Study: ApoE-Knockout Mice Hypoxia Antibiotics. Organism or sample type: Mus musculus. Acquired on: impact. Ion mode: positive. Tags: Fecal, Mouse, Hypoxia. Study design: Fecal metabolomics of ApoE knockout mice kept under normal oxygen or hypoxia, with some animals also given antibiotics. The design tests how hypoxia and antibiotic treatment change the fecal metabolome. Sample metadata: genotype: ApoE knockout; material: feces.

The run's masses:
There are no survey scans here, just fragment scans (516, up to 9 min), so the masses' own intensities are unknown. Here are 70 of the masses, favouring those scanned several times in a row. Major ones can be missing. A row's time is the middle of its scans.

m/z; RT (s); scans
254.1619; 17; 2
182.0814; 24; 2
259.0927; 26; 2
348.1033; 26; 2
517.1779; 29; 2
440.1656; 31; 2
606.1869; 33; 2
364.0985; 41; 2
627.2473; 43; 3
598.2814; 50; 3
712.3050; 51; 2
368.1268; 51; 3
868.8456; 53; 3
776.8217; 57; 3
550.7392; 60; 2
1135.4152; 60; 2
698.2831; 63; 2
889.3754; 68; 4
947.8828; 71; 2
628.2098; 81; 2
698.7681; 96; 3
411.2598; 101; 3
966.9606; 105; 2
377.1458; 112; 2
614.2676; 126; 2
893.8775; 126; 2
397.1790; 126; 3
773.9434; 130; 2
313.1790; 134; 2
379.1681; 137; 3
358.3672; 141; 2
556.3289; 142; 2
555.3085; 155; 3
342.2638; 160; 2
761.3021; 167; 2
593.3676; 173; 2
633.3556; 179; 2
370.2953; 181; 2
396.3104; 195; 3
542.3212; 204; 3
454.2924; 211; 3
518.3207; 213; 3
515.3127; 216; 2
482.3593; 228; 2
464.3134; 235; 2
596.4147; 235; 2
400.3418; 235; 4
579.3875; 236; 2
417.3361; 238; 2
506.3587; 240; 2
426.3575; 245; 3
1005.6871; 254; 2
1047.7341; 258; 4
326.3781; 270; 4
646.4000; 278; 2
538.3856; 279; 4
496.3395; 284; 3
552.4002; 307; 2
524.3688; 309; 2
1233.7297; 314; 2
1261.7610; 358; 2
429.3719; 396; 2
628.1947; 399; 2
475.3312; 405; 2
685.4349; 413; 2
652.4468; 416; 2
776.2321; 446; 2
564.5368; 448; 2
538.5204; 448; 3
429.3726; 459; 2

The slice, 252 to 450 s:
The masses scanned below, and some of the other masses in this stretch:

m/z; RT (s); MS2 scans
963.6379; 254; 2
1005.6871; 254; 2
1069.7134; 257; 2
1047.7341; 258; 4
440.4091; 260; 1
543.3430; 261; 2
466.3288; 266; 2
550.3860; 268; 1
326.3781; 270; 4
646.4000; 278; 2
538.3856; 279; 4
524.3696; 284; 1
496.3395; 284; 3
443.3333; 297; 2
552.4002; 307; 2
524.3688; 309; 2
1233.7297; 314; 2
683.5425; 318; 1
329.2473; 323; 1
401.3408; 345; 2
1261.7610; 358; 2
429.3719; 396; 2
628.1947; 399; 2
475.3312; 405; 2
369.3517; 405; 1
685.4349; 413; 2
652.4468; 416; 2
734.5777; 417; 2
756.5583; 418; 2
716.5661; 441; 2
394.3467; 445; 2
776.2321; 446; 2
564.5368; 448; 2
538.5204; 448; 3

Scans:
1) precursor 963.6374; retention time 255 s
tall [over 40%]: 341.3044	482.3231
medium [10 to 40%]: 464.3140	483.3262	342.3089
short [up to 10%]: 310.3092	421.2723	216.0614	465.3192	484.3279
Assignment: Ion formula C46H97N2O14P2+; adduct and structure open.
Annotated peaks: m/z 482.3231 C23H49NO7P+; m/z 341.3044 C21H41O3+; m/z 310.3092 C20H40NO+

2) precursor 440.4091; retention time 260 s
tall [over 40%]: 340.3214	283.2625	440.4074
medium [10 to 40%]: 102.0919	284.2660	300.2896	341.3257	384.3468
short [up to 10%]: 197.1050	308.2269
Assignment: Ion C27H54NO3+, likely [M+H]+ of C27H53NO3; structure open. Class: Fatty Acyls.
Annotated peaks: m/z 440.4074 precursor; m/z 384.3468 C23H46NO3+ (loss of C4H8); m/z 340.3214 C21H42NO2+; m/z 300.2896 C18H38NO2+; m/z 283.2625 C18H35O2+; m/z 102.0919 C5H12NO+
Structure candidates for C27H53NO3 [M+H]+, most likely first: CCCCCCCCCCCCCCCC(=O)OCCN1C(C)(C)CC(O)CC1(C)C (in silico) 0.21; not listed 0.79

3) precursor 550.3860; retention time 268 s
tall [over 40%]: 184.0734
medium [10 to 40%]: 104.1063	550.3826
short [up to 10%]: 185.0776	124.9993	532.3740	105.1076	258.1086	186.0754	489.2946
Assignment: [M+H]+ of LPC 20:1, C28H56NO7P (rule-based lipid annotation). The chain is known only by its carbons and double bonds.
Annotated peaks: m/z 550.3826 precursor; m/z 184.0734 C5H15NO4P+; m/z 124.9993 C2H6O4P+; m/z 104.1063 C5H14NO+

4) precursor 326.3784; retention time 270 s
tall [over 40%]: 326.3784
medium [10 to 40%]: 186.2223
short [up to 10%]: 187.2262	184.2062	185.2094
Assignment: Didecyl-dimethylammonium, CCCCCCCCCC[N+](C)(C)CCCCCCCCCC or a close isomer (C22H48N, [M]+). Class: Organonitrogen compounds.
Annotated peaks: m/z 326.3784 precursor; m/z 186.2223 C12H28N+; m/z 184.2062 C12H26N+
Structure candidates for C22H48N [M]+, most likely first: Didecyl-dimethylammonium, CCCCCCCCCC[N+](C)(C)CCCCCCCCCC 0.48; not listed 0.52

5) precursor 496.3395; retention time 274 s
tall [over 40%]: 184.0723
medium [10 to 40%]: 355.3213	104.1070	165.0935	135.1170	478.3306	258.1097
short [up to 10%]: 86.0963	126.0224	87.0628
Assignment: Ion formula C24H51NO7P+; adduct and structure open. Class: Glycerophospholipids.
Annotated peaks: m/z 355.3213 C22H43O3+; m/z 258.1097 C8H21NO6P+; m/z 184.0723 C5H15NO4P+; m/z 135.1170 C10H15+; m/z 104.1070 C5H14NO+; m/z 86.0963 C5H12N+

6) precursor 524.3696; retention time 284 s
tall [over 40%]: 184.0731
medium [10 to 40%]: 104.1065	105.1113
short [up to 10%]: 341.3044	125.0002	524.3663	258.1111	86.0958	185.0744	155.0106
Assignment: lysophosphatidylcholine; LPC 18:0; C26H54NO7P; [M+H]+.
Annotated peaks: m/z 524.3663 precursor; m/z 341.3044 C21H41O3+; m/z 184.0731 C5H15NO4P+; m/z 155.0106 C3H8O5P+; m/z 125.0002 C2H6O4P+; m/z 104.1065 C5H14NO+; m/z 86.0958 C5H12N+

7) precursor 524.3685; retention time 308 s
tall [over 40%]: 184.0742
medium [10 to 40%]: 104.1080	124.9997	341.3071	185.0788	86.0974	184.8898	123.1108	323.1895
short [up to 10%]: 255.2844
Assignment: LPC 18:0, C26H54NO7P, [M+H]+; lysophosphatidylcholine by its class-specific fragments.
Annotated peaks: m/z 341.3071 C24H39N+•; m/z 124.9997 C2H6O4P+

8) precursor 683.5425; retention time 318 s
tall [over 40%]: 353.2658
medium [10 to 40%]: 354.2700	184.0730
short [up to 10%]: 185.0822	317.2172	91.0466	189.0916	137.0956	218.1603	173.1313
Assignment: Ion formula C38H76NaO8+; adduct and structure open.
Annotated peaks: m/z 353.2658 C19H38NaO4+

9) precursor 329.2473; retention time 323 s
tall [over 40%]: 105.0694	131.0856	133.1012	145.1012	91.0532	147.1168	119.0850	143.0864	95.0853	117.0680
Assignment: Ion formula C22H33O2+; adduct and structure open.
Annotated peaks: m/z 147.1168 C11H15+; m/z 145.1012 C11H13+; m/z 143.0864 C11H11+; m/z 133.1012 C10H13+; m/z 131.0856 C10H11+; m/z 119.0850 C9H11+; m/z 105.0694 C8H9+; m/z 95.0853 C7H11+; m/z 91.0532 C7H7+

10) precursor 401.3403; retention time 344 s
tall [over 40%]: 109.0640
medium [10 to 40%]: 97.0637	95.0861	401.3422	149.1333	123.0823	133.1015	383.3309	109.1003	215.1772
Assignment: Ion formula C27H45O2+; adduct and structure open. Class: Steroids and steroid derivatives.
Annotated peaks: m/z 401.3422 precursor; m/z 383.3309 C27H43O+ (loss of H2O); m/z 149.1333 C11H17+; m/z 133.1015 C10H13+; m/z 109.1003 C8H13+; m/z 109.0640 C7H9O+; m/z 95.0861 C7H11+
Structure candidates for C27H44O2 [M+H]+, most likely first: CC(C)CCCC(C)C1(O)CCC2C3CCC4=CC(=O)CCC4(C)C3CCC21C 0.05; 7-alpha-hydroxy-4-cholesten-3-one, CC(C)CCCC(C)C1CCC2C3C(O)CC4=CC(=O)CCC4(C)C3CCC12C 0.04; 7-Oxocholesterol, CC(C)CCCC(C)C1CCC2C3C(=O)C=C4CC(O)CCC4(C)C3CCC12C 0.04; CC(C)CC(O)CC(C)C1CCC2C3CCC4=CC(=O)CCC4(C)C3CCC12C 0.04; not listed 0.83

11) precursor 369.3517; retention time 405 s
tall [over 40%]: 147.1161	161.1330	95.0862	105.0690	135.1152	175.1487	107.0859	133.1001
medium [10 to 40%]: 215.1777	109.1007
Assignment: Ion formula C27H45+; adduct and structure open. Class: Steroids and steroid derivatives.
Annotated peaks: m/z 175.1487 C13H19+; m/z 161.1330 C12H17+; m/z 147.1161 C11H15+; m/z 133.1001 C10H13+; m/z 109.1007 C8H13+; m/z 107.0859 C8H11+; m/z 105.0690 C8H9+; m/z 95.0862 C7H11+

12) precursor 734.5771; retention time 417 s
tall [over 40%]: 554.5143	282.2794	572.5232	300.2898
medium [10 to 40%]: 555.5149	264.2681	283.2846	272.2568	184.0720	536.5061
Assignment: Ion C40H80NO10+, likely [M+H]+ of C40H79NO10; structure open.
Annotated peaks: m/z 572.5232 C34H70NO5+; m/z 554.5143 C34H68NO4+; m/z 300.2898 C18H38NO2+; m/z 282.2794 C18H36NO+; m/z 264.2681 C18H34N+

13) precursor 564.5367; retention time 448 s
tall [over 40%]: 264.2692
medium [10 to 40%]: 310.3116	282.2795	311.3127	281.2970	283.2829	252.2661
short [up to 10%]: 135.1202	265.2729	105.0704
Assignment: [M+H]+ of Cer 18:1;O2/18:1, C36H69NO3 (rule-based lipid annotation). Double-bond positions are not determined.
Annotated peaks: m/z 282.2795 C18H36NO+; m/z 264.2692 C18H34N+; m/z 105.0704 C8H9+

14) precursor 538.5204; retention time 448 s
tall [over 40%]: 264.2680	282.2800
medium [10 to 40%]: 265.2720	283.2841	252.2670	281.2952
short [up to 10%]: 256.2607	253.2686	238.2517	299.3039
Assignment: Level 3: Cer 18:1;O2/16:0 | C34H67NO3 | [M+H]+.
Annotated peaks: m/z 264.2680 C18H34N+

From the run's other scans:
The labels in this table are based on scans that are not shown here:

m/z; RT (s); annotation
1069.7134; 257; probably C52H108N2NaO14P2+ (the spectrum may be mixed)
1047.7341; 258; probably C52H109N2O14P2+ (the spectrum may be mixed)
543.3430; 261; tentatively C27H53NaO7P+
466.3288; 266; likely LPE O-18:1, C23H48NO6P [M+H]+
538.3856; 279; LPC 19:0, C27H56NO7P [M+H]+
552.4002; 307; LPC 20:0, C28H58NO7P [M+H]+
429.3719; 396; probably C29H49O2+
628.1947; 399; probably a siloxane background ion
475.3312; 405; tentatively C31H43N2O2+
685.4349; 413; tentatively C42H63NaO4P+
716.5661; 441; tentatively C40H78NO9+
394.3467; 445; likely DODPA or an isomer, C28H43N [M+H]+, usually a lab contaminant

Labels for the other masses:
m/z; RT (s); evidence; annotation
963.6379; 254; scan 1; C46H97N2O14P2+
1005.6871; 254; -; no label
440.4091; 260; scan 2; probably C27H53NO3 [M+H]+
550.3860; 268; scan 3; LPC 20:1, C28H56NO7P [M+H]+
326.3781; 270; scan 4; Didecyl-dimethylammonium or an isomer, C22H48N [M]+, usually a lab contaminant
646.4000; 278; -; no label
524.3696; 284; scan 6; LPC 18:0, C26H54NO7P [M+H]+
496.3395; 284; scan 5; C24H51NO7P+
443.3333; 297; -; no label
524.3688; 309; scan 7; LPC 18:0, C26H54NO7P [M+H]+
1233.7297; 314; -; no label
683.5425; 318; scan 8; C38H76NaO8+
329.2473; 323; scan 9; C22H33O2+
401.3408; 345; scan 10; C27H45O2+
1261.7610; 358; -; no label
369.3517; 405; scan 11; C27H45+
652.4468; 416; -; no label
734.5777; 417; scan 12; probably C40H79NO10 [M+H]+
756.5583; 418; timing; probably [M+Na]+ of the molecule that gives 734.5777 (C40H79NO10)
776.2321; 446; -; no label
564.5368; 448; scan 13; Cer 18:1;O2/18:1, C36H69NO3 [M+H]+
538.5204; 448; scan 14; Cer 18:1;O2/16:0, C34H67NO3 [M+H]+

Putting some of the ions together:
- At 417 s, 2 masses probably come from one molecule, C40H79NO10: 734.5777 [M+H]+ and 756.5583 [M+Na]+.